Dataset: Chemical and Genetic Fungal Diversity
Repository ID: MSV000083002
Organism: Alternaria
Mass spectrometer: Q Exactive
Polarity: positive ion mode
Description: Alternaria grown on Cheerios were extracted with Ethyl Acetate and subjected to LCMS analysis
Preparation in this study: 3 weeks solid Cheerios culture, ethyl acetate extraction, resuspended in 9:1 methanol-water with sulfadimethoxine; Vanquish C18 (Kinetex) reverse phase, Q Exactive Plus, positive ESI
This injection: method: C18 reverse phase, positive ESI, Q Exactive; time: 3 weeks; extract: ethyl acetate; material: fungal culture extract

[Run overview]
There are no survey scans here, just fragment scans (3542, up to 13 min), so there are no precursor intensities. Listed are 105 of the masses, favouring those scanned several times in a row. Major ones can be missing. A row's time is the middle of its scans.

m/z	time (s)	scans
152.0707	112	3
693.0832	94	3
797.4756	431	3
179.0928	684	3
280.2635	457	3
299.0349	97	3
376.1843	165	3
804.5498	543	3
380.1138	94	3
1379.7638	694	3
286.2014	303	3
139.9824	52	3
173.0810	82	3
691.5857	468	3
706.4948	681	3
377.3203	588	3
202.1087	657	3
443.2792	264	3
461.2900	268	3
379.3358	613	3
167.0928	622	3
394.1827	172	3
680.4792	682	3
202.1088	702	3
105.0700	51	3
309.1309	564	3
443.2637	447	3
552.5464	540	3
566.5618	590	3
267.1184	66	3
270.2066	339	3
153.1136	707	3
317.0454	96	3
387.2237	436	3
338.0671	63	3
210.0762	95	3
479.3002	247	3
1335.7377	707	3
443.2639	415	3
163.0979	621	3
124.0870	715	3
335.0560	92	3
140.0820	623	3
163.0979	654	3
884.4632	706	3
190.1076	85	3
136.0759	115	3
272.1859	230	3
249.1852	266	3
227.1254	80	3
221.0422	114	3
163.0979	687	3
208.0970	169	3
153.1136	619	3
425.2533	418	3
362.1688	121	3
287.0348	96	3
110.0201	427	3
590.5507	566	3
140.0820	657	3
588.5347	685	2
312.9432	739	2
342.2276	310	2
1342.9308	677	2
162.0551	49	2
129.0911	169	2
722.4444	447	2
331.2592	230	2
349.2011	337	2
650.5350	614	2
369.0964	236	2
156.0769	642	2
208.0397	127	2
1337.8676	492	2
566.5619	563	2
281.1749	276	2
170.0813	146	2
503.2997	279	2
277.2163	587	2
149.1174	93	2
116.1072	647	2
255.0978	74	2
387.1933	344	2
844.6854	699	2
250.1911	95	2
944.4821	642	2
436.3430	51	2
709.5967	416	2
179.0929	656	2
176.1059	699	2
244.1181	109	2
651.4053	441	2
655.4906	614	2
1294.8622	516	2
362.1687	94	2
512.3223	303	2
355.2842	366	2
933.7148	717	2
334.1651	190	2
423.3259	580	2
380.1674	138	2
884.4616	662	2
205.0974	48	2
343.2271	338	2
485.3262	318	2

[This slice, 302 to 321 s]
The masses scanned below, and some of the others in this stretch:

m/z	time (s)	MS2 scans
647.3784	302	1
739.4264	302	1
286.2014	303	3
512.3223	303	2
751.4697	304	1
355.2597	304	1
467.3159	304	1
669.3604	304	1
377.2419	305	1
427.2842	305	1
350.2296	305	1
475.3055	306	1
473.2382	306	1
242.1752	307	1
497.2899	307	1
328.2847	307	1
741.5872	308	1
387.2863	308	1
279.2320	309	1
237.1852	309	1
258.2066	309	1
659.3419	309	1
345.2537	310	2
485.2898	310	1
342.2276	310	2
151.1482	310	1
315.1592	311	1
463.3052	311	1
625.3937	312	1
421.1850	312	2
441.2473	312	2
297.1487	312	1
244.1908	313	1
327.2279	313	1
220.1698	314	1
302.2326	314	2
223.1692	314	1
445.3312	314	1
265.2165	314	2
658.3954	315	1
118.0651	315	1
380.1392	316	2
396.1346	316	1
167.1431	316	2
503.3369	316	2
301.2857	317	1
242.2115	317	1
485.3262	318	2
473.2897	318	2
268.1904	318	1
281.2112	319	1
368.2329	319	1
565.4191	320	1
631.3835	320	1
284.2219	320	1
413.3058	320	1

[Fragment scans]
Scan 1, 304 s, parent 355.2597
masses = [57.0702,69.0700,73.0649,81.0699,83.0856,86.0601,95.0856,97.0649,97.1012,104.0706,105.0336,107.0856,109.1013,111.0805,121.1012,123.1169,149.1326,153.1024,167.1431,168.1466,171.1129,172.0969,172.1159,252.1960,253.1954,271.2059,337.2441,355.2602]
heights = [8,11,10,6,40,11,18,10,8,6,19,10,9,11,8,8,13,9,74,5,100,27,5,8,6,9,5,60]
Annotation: The ion is C19H35N2O4+. Estimated probability 0.98. Likely class: Carboxylic acids and derivatives.
Peak formulas, by exact mass: 355.2602 = precursor; 252.1960 = C15H26NO2+; 172.0969 = C8H14NO3+; 171.1129 = C8H15N2O2+; 167.1431 = C11H19O+; 153.1024 = C8H13N2O+; 149.1326 = C11H17+; 111.0805 = C7H11O+; 109.1013 = C8H13+; 107.0856 = C8H11+; 105.0336 = C7H5O+; 104.0706 = C4H10NO2+; 97.1012 = C7H13+; 97.0649 = C6H9O+; 95.0856 = C7H11+; 86.0601 = C4H8NO+; 83.0856 = C6H11+; 81.0699 = C6H9+; 73.0649 = C4H9O+; 69.0700 = C5H9+; 57.0702 = C4H9+

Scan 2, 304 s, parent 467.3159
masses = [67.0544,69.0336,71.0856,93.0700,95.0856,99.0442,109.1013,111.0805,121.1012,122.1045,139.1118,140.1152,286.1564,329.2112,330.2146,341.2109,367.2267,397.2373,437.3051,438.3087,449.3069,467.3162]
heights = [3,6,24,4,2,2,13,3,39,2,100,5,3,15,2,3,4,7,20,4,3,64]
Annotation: The ion is C30H43O4+. Estimated probability 0.99.
Peak formulas, by exact mass: 467.3162 = precursor; 437.3051 = C29H41O3+; 397.2373 = C25H33O4+; 329.2112 = C21H29O3+; 139.1118 = C9H15O+; 109.1013 = C8H13+; 71.0856 = C5H11+; 69.0336 = C4H5O+

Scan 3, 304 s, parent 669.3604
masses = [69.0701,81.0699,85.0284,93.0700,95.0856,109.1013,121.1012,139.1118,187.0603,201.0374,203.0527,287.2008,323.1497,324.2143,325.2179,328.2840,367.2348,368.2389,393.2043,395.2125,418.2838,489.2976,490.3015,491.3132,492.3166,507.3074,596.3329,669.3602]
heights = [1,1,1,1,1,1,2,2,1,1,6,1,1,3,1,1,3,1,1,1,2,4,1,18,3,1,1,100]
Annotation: C36H54NaO10+; most likely C36H54O10 as [M+Na]+. No structure assigned. Estimated probability 0.93.
Peak formulas, by exact mass: 669.3602 = precursor; 507.3074 = C30H44NaO5+; 491.3132 = C30H44NaO4+; 489.2976 = C30H42NaO4+; 418.2838 = C27H39NaO2+•; 393.2043 = C23H30NaO4+; 323.1497 = C17H23O6+; 287.2008 = C19H27O2+; 203.0527 = C6H12NaO6+; 201.0374 = C6H10NaO6+; 187.0603 = C8H11O5+; 139.1118 = C9H15O+; 109.1013 = C8H13+; 95.0856 = C7H11+; 93.0700 = C7H9+; 81.0699 = C6H9+; 69.0701 = C5H9+
Chance of each structure for C36H54O10 [M+Na]+: CC1=CCC(C(C)C2CCC3(C)C4CCC5C(C)(C(=O)O)C(OC6OC(CO)C(O)C(O)C6O)CCC56CC46CCC23C)OC1=O (16%); not listed (84%)

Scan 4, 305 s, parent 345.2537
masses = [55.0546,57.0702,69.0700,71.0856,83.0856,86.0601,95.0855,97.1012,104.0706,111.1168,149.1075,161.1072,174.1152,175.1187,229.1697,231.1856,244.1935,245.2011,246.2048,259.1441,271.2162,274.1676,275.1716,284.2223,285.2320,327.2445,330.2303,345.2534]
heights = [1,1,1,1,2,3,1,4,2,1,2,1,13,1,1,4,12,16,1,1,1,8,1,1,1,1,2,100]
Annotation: C21H33N2O2+; most likely C21H32N2O2 as [M+H]+. No structure assigned. Estimated probability 0.74.
Peak formulas, by exact mass: 345.2534 = precursor; 330.2303 = C20H30N2O2+•; 274.1676 = C16H22N2O2+•; 271.2162 = C18H27N2+; 259.1441 = C15H19N2O2+; 245.2011 = C16H25N2+; 244.1935 = C16H24N2+•; 231.1856 = C15H23N2+; 229.1697 = C15H21N2+; 174.1152 = C11H14N2+•; 161.1072 = C10H13N2+; 149.1075 = C9H13N2+; 111.1168 = C8H15+; 104.0706 = C4H10NO2+; 97.1012 = C7H13+; 95.0855 = C7H11+; 86.0601 = C4H8NO+; 83.0856 = C6H11+; 71.0856 = C5H11+; 69.0700 = C5H9+; 57.0702 = C4H9+

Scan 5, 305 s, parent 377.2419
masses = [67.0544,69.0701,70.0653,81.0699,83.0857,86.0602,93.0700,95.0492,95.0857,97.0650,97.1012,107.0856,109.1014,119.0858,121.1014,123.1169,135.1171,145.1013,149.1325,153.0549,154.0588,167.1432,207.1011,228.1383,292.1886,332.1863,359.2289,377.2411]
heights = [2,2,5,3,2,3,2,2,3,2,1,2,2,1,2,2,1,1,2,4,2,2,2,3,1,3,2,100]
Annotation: The ion is C19H34N2NaO4+. This ion alone may not settle the call. Estimated probability 0.96.
Peak formulas, by exact mass: 377.2411 = precursor; 292.1886 = C15H27NNaO3+; 207.1011 = C12H15O3+; 167.1432 = C11H19O+; 153.0549 = C8H9O3+; 149.1325 = C11H17+; 145.1013 = C11H13+; 135.1171 = C10H15+; 119.0858 = C9H11+; 109.1014 = C8H13+; 107.0856 = C8H11+; 97.1012 = C7H13+; 97.0650 = C6H9O+; 95.0857 = C7H11+; 95.0492 = C6H7O+; 93.0700 = C7H9+; 86.0602 = C4H8NO+; 83.0857 = C6H11+; 81.0699 = C6H9+; 70.0653 = C4H8N+; 69.0701 = C5H9+; 67.0544 = C5H7+

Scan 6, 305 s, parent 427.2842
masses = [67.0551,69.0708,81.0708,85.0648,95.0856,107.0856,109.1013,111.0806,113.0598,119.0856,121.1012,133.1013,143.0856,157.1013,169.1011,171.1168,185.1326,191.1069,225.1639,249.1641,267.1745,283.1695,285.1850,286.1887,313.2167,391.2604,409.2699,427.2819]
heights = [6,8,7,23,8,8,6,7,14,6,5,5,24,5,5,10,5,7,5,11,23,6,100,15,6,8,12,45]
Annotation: The ion is C27H39O4+. Estimated probability 1.00.
Peak formulas, by exact mass: 427.2819 = precursor; 313.2167 = C21H29O2+; 285.1850 = C19H25O2+; 283.1695 = C19H23O2+; 267.1745 = C19H23O+; 249.1641 = C19H21+; 225.1639 = C17H21+; 191.1069 = C12H15O2+; 185.1326 = C14H17+; 171.1168 = C13H15+; 169.1011 = C13H13+; 157.1013 = C12H13+; 143.0856 = C11H11+; 133.1013 = C10H13+; 119.0856 = C9H11+; 113.0598 = C6H9O2+; 111.0806 = C7H11O+; 109.1013 = C8H13+; 107.0856 = C8H11+; 95.0856 = C7H11+; 85.0648 = C5H9O+; 81.0708 = C6H9+; 69.0708 = C5H9+; 67.0551 = C5H7+

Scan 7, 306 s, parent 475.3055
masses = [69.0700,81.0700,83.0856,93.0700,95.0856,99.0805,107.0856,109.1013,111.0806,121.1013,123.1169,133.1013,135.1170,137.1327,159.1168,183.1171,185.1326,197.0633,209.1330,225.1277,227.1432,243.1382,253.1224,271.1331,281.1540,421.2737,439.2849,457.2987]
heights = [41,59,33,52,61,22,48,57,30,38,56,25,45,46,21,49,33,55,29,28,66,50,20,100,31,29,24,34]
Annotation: The ion is C28H43O6+. Estimated probability 1.00.
Peak formulas, by exact mass: 439.2849 = C28H39O4+; 421.2737 = C28H37O3+; 271.1331 = C17H19O3+; 253.1224 = C17H17O2+; 243.1382 = C16H19O2+; 227.1432 = C16H19O+; 225.1277 = C16H17O+; 209.1330 = C16H17+; 185.1326 = C14H17+; 183.1171 = C14H15+; 159.1168 = C12H15+; 137.1327 = C10H17+; 135.1170 = C10H15+; 133.1013 = C10H13+; 111.0806 = C7H11O+; 109.1013 = C8H13+; 107.0856 = C8H11+; 99.0805 = C6H11O+; 95.0856 = C7H11+; 93.0700 = C7H9+; 83.0856 = C6H11+; 81.0700 = C6H9+; 69.0700 = C5H9+

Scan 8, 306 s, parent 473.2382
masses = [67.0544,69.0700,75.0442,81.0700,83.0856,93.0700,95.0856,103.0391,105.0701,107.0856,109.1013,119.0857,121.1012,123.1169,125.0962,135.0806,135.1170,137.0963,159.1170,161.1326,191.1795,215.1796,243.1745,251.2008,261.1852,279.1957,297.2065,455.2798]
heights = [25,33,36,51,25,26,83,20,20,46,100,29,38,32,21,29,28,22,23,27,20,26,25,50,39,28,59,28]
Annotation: Tentative composition C23H37O10+. Estimated probability 0.85.
Peak formulas, by exact mass: 297.2065 = C17H29O4+; 279.1957 = C17H27O3+; 261.1852 = C17H25O2+; 251.2008 = C16H27O2+; 243.1745 = C17H23O+; 215.1796 = C16H23+; 191.1795 = C14H23+; 161.1326 = C12H17+; 159.1170 = C12H15+; 137.0963 = C9H13O+; 135.1170 = C10H15+; 135.0806 = C9H11O+; 125.0962 = C8H13O+; 119.0857 = C9H11+; 109.1013 = C8H13+; 107.0856 = C8H11+; 105.0701 = C8H9+; 103.0391 = C4H7O3+; 95.0856 = C7H11+; 93.0700 = C7H9+; 83.0856 = C6H11+; 81.0700 = C6H9+; 75.0442 = C3H7O2+; 69.0700 = C5H9+; 67.0544 = C5H7+

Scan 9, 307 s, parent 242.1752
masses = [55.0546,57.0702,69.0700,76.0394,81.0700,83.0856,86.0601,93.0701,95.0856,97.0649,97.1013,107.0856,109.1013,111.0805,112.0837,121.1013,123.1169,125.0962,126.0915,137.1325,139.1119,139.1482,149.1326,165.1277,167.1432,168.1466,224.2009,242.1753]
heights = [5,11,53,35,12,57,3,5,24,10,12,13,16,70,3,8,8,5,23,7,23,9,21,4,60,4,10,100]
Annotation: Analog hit: 3-hydroxydecanoyl glycine | CCCCCCCC(O)CC(=O)NCC(=O)O | [M+H-H2O]+ | delta +14.0157 | +CH2. Ion formula C13H24NO3+. The formula is firmer than the structure.
Peak formulas, by exact mass: 242.1753 = precursor; 167.1432 = C11H19O+; 149.1326 = C11H17+; 139.1482 = C10H19+; 137.1325 = C10H17+; 126.0915 = C7H12NO+; 125.0962 = C8H13O+; 111.0805 = C7H11O+; 109.1013 = C8H13+; 107.0856 = C8H11+; 97.1013 = C7H13+; 97.0649 = C6H9O+; 95.0856 = C7H11+; 93.0701 = C7H9+; 83.0856 = C6H11+; 81.0700 = C6H9+; 76.0394 = C2H6NO2+; 69.0700 = C5H9+; 57.0702 = C4H9+; 55.0546 = C4H7+

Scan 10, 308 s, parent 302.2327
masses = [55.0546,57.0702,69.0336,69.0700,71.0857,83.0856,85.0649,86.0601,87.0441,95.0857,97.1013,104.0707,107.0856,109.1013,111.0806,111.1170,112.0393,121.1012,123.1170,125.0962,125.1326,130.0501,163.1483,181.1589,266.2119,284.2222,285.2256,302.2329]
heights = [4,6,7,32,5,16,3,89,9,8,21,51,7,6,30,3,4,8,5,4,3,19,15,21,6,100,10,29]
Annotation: C16H32NO4+; most likely C16H31NO4 as [M+H]+. No structure assigned. Estimated probability 0.98. Likely class: Carboxylic acids and derivatives.
Peak formulas, by exact mass: 302.2329 = precursor; 284.2222 = C16H30NO3+; 266.2119 = C16H28NO2+; 181.1589 = C12H21O+; 163.1483 = C12H19+; 130.0501 = C5H8NO3+; 111.0806 = C7H11O+; 109.1013 = C8H13+; 107.0856 = C8H11+; 104.0707 = C4H10NO2+; 97.1013 = C7H13+; 95.0857 = C7H11+; 87.0441 = C4H7O2+; 86.0601 = C4H8NO+; 83.0856 = C6H11+; 71.0857 = C5H11+; 69.0700 = C5H9+; 69.0336 = C4H5O+; 57.0702 = C4H9+; 55.0546 = C4H7+

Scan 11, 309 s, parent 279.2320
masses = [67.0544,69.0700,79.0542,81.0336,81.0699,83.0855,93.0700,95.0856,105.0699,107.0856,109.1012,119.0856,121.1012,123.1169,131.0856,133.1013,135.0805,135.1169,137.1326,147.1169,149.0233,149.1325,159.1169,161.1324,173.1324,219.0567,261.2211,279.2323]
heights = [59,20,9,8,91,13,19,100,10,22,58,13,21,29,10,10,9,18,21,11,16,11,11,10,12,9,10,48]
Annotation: The ion is C18H31O2+. Estimated probability 1.00. Likely class: Fatty Acyls.
Peak formulas, by exact mass: 279.2323 = precursor; 261.2211 = C18H29O+; 161.1324 = C12H17+; 149.1325 = C11H17+; 147.1169 = C11H15+; 137.1326 = C10H17+; 135.1169 = C10H15+; 135.0805 = C9H11O+; 133.1013 = C10H13+; 131.0856 = C10H11+; 119.0856 = C9H11+; 109.1012 = C8H13+; 107.0856 = C8H11+; 105.0699 = C8H9+; 95.0856 = C7H11+; 93.0700 = C7H9+; 83.0855 = C6H11+; 81.0699 = C6H9+; 81.0336 = C5H5O+; 79.0542 = C6H7+; 69.0700 = C5H9+; 67.0544 = C5H7+

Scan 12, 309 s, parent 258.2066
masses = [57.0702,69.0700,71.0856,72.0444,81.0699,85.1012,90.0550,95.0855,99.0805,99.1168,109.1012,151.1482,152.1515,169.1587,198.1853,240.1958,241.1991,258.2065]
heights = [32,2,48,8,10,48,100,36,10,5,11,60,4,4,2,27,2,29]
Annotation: C14H28NO3+; most likely C14H27NO3 as [M+H]+. No structure assigned. Estimated probability 0.80.
Peak formulas, by exact mass: 258.2065 = precursor; 240.1958 = C14H26NO2+; 151.1482 = C11H19+; 109.1012 = C8H13+; 99.1168 = C7H15+; 99.0805 = C6H11O+; 95.0855 = C7H11+; 90.0550 = C3H8NO2+; 85.1012 = C6H13+; 81.0699 = C6H9+; 72.0444 = C3H6NO+; 71.0856 = C5H11+; 57.0702 = C4H9+

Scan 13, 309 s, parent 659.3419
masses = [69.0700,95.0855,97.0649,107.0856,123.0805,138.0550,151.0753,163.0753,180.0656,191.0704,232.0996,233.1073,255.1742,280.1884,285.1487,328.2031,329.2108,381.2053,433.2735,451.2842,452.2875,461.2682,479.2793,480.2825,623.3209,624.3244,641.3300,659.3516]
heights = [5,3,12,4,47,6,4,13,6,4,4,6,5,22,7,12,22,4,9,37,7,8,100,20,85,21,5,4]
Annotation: Tentative composition C36H51O11+. Estimated probability 0.89.
Peak formulas, by exact mass: 623.3209 = C36H47O9+; 479.2793 = C30H39O5+; 461.2682 = C30H37O4+; 451.2842 = C29H39O4+; 433.2735 = C29H37O3+; 329.2108 = C21H29O3+; 328.2031 = C21H28O3+•; 285.1487 = C18H21O3+; 255.1742 = C18H23O+; 163.0753 = C10H11O2+; 123.0805 = C8H11O+; 97.0649 = C6H9O+; 69.0700 = C5H9+

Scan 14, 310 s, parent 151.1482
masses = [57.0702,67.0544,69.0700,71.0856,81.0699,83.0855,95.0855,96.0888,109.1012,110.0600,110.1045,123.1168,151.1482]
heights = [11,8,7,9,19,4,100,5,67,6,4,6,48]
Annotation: The ion is C11H19+. Estimated probability 1.00.
Peak formulas, by exact mass: 151.1482 = precursor; 109.1012 = C8H13+; 95.0855 = C7H11+; 81.0699 = C6H9+; 71.0856 = C5H11+; 69.0700 = C5H9+; 67.0544 = C5H7+; 57.0702 = C4H9+

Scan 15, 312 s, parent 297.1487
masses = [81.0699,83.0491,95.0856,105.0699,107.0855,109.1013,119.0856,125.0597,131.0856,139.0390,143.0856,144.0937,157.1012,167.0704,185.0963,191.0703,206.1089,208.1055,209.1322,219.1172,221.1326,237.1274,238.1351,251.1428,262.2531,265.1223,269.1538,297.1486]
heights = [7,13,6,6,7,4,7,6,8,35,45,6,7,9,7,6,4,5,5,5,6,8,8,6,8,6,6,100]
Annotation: The ion is C19H21O3+. Estimated probability 0.98.
Peak formulas, by exact mass: 297.1486 = precursor; 269.1538 = C18H21O2+; 265.1223 = C18H17O2+; 251.1428 = C18H19O+; 238.1351 = C17H18O+•; 237.1274 = C17H17O+; 221.1326 = C17H17+; 219.1172 = C17H15+; 209.1322 = C16H17+; 191.0703 = C11H11O3+; 185.0963 = C13H13O+; 167.0704 = C9H11O3+; 157.1012 = C12H13+; 144.0937 = C11H12+•; 143.0856 = C11H11+; 139.0390 = C7H7O3+; 131.0856 = C10H11+; 125.0597 = C7H9O2+; 119.0856 = C9H11+; 109.1013 = C8H13+; 107.0855 = C8H11+; 105.0699 = C8H9+; 95.0856 = C7H11+; 83.0491 = C5H7O+; 81.0699 = C6H9+

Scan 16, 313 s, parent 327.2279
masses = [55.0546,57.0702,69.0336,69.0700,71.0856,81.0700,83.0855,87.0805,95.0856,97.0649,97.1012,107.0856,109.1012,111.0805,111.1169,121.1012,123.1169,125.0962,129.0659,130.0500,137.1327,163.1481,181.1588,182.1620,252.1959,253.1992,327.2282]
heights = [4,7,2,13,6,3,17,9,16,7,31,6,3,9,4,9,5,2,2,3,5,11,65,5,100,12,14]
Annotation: The ion is C17H31N2O4+. Estimated probability 1.00.
Peak formulas, by exact mass: 327.2282 = precursor; 252.1959 = C15H26NO2+; 181.1588 = C12H21O+; 163.1481 = C12H19+; 137.1327 = C10H17+; 111.0805 = C7H11O+; 107.0856 = C8H11+; 97.1012 = C7H13+; 97.0649 = C6H9O+; 95.0856 = C7H11+; 87.0805 = C5H11O+; 83.0855 = C6H11+; 71.0856 = C5H11+; 69.0700 = C5H9+; 57.0702 = C4H9+; 55.0546 = C4H7+

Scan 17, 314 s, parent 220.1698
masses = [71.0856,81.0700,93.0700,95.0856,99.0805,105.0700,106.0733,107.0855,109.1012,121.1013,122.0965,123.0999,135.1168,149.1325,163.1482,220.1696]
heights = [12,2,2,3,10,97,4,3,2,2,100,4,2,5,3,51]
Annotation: C14H22NO+; most likely C14H21NO as [M+H]+. No structure assigned. Estimated probability 0.98.
Peak formulas, by exact mass: 220.1696 = precursor; 149.1325 = C11H17+; 122.0965 = C8H12N+; 105.0700 = C8H9+; 99.0805 = C6H11O+; 71.0856 = C5H11+
Chance of each structure for C14H21NO [M+H]+: 3-methyl-N-(2-phenylethyl)pentanamide, CCC(C)CC(=O)NCCc1ccccc1 (13%); Phenylethylamide 219.2, CCCCCC(=O)NCCc1ccccc1 (9%); not listed (78%)

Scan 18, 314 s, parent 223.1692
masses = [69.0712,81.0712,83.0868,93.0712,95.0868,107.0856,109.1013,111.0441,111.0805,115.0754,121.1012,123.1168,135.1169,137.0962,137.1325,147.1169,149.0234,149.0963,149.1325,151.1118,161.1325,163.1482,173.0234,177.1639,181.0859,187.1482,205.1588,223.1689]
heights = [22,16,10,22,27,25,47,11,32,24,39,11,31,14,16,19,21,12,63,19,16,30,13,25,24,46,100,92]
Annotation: The ion is C14H23O2+. Estimated probability 1.00.
Peak formulas, by exact mass: 223.1689 = precursor; 205.1588 = C14H21O+; 187.1482 = C14H19+; 177.1639 = C13H21+; 163.1482 = C12H19+; 161.1325 = C12H17+; 151.1118 = C10H15O+; 149.1325 = C11H17+; 149.0963 = C10H13O+; 147.1169 = C11H15+; 137.1325 = C10H17+; 137.0962 = C9H13O+; 135.1169 = C10H15+; 115.0754 = C6H11O2+; 111.0805 = C7H11O+; 111.0441 = C6H7O2+; 109.1013 = C8H13+; 107.0856 = C8H11+

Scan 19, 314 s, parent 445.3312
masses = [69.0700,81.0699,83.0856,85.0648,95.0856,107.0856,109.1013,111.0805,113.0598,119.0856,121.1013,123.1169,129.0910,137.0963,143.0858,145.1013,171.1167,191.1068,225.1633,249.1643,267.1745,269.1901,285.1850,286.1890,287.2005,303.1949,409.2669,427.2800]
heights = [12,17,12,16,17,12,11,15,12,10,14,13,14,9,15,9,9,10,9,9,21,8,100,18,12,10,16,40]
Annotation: The ion is C28H45O4+. Estimated probability 0.99. Likely class: Steroids and steroid derivatives.
Peak formulas, by exact mass: 303.1949 = C19H27O3+; 287.2005 = C19H27O2+; 285.1850 = C19H25O2+; 269.1901 = C19H25O+; 225.1633 = C17H21+; 191.1068 = C12H15O2+; 171.1167 = C13H15+; 145.1013 = C11H13+; 143.0858 = C11H11+; 137.0963 = C9H13O+; 129.0910 = C7H13O2+; 119.0856 = C9H11+; 113.0598 = C6H9O2+; 111.0805 = C7H11O+; 109.1013 = C8H13+; 107.0856 = C8H11+; 95.0856 = C7H11+; 85.0648 = C5H9O+; 83.0856 = C6H11+; 81.0699 = C6H9+; 69.0700 = C5H9+

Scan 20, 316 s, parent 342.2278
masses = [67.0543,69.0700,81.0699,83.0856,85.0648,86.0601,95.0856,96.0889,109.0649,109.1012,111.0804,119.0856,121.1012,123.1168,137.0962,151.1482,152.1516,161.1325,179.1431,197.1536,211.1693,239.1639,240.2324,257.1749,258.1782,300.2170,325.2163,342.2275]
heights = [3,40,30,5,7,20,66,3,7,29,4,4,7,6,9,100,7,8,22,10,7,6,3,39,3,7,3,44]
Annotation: The ion is C18H32NO5+. Estimated probability 0.93.
Peak formulas, by exact mass: 342.2275 = precursor; 300.2170 = C16H30NO4+; 257.1749 = C14H25O4+; 239.1639 = C14H23O3+; 211.1693 = C13H23O2+; 197.1536 = C12H21O2+; 179.1431 = C12H19O+; 161.1325 = C12H17+; 151.1482 = C11H19+; 137.0962 = C9H13O+; 109.1012 = C8H13+; 109.0649 = C7H9O+; 95.0856 = C7H11+; 86.0601 = C4H8NO+; 85.0648 = C5H9O+; 83.0856 = C6H11+; 81.0699 = C6H9+; 69.0700 = C5H9+

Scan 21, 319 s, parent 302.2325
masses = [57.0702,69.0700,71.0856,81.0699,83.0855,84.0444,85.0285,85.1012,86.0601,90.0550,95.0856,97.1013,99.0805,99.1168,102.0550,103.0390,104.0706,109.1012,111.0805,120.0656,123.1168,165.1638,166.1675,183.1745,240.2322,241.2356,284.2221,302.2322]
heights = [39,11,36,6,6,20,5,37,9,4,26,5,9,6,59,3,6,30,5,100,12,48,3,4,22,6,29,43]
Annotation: Level 3: related to FA 14:1 amide of threonine, with -C2H2 (-26.0157 Da). Ion C16H32NO4+, neutral C16H31NO4. The link is tentative.
Peak formulas, by exact mass: 302.2322 = precursor; 284.2221 = C16H30NO3+; 183.1745 = C12H23O+; 165.1638 = C12H21+; 120.0656 = C4H10NO3+; 111.0805 = C7H11O+; 109.1012 = C8H13+; 102.0550 = C4H8NO2+; 97.1013 = C7H13+; 95.0856 = C7H11+; 85.1012 = C6H13+; 85.0285 = C4H5O2+; 84.0444 = C4H6NO+; 83.0855 = C6H11+; 81.0699 = C6H9+; 71.0856 = C5H11+; 69.0700 = C5H9+; 57.0702 = C4H9+

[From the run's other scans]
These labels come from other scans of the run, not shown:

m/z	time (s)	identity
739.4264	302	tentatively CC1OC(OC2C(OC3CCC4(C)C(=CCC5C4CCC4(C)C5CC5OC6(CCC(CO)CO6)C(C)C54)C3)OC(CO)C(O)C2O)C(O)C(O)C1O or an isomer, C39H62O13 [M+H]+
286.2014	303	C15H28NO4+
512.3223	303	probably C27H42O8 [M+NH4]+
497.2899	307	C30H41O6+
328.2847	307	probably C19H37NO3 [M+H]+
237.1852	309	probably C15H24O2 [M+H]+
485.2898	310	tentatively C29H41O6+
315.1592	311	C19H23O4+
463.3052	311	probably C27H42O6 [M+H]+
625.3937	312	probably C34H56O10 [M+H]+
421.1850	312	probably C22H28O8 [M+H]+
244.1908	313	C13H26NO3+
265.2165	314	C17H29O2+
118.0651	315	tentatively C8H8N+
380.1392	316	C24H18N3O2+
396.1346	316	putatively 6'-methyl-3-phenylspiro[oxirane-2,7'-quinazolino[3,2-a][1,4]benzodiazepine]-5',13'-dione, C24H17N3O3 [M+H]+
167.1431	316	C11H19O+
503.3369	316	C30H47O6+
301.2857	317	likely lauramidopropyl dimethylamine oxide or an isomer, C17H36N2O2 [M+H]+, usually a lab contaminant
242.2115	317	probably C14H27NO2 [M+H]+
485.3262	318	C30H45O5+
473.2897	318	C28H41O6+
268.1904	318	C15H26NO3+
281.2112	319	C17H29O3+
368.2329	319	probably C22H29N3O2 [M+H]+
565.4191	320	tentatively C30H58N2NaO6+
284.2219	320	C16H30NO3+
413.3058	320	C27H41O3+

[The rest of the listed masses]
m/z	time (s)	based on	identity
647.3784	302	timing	probably [M+H]+ of the molecule that gives 669.3604 (C36H54O10)
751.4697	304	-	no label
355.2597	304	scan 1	C19H35N2O4+
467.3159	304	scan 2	C30H43O4+
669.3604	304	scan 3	probably C36H54O10 [M+Na]+
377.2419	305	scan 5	probably C19H34N2NaO4+
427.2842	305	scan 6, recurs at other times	C27H39O4+ (perhaps background, or a peak's tail)
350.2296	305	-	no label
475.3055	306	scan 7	C28H43O6+
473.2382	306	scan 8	tentatively C23H37O10+
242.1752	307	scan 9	C13H24NO3+
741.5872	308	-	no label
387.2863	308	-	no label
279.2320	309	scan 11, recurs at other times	C18H31O2+ (perhaps background, or a peak's tail)
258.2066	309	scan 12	probably C14H27NO3 [M+H]+
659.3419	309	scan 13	tentatively C36H51O11+
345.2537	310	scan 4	probably C21H32N2O2 [M+H]+
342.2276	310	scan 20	C18H32NO5+
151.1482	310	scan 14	C11H19+
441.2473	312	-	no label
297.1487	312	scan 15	C19H21O3+
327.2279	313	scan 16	C17H31N2O4+
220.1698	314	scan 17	probably C14H21NO [M+H]+
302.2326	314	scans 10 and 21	probably C16H31NO4 [M+H]+
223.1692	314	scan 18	C14H23O2+
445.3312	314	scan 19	C28H45O4+
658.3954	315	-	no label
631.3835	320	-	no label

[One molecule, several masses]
- At 304 s, 2 masses probably come from one molecule, C36H54O10: 669.3604 [M+Na]+ and 647.3784 [M+H]+.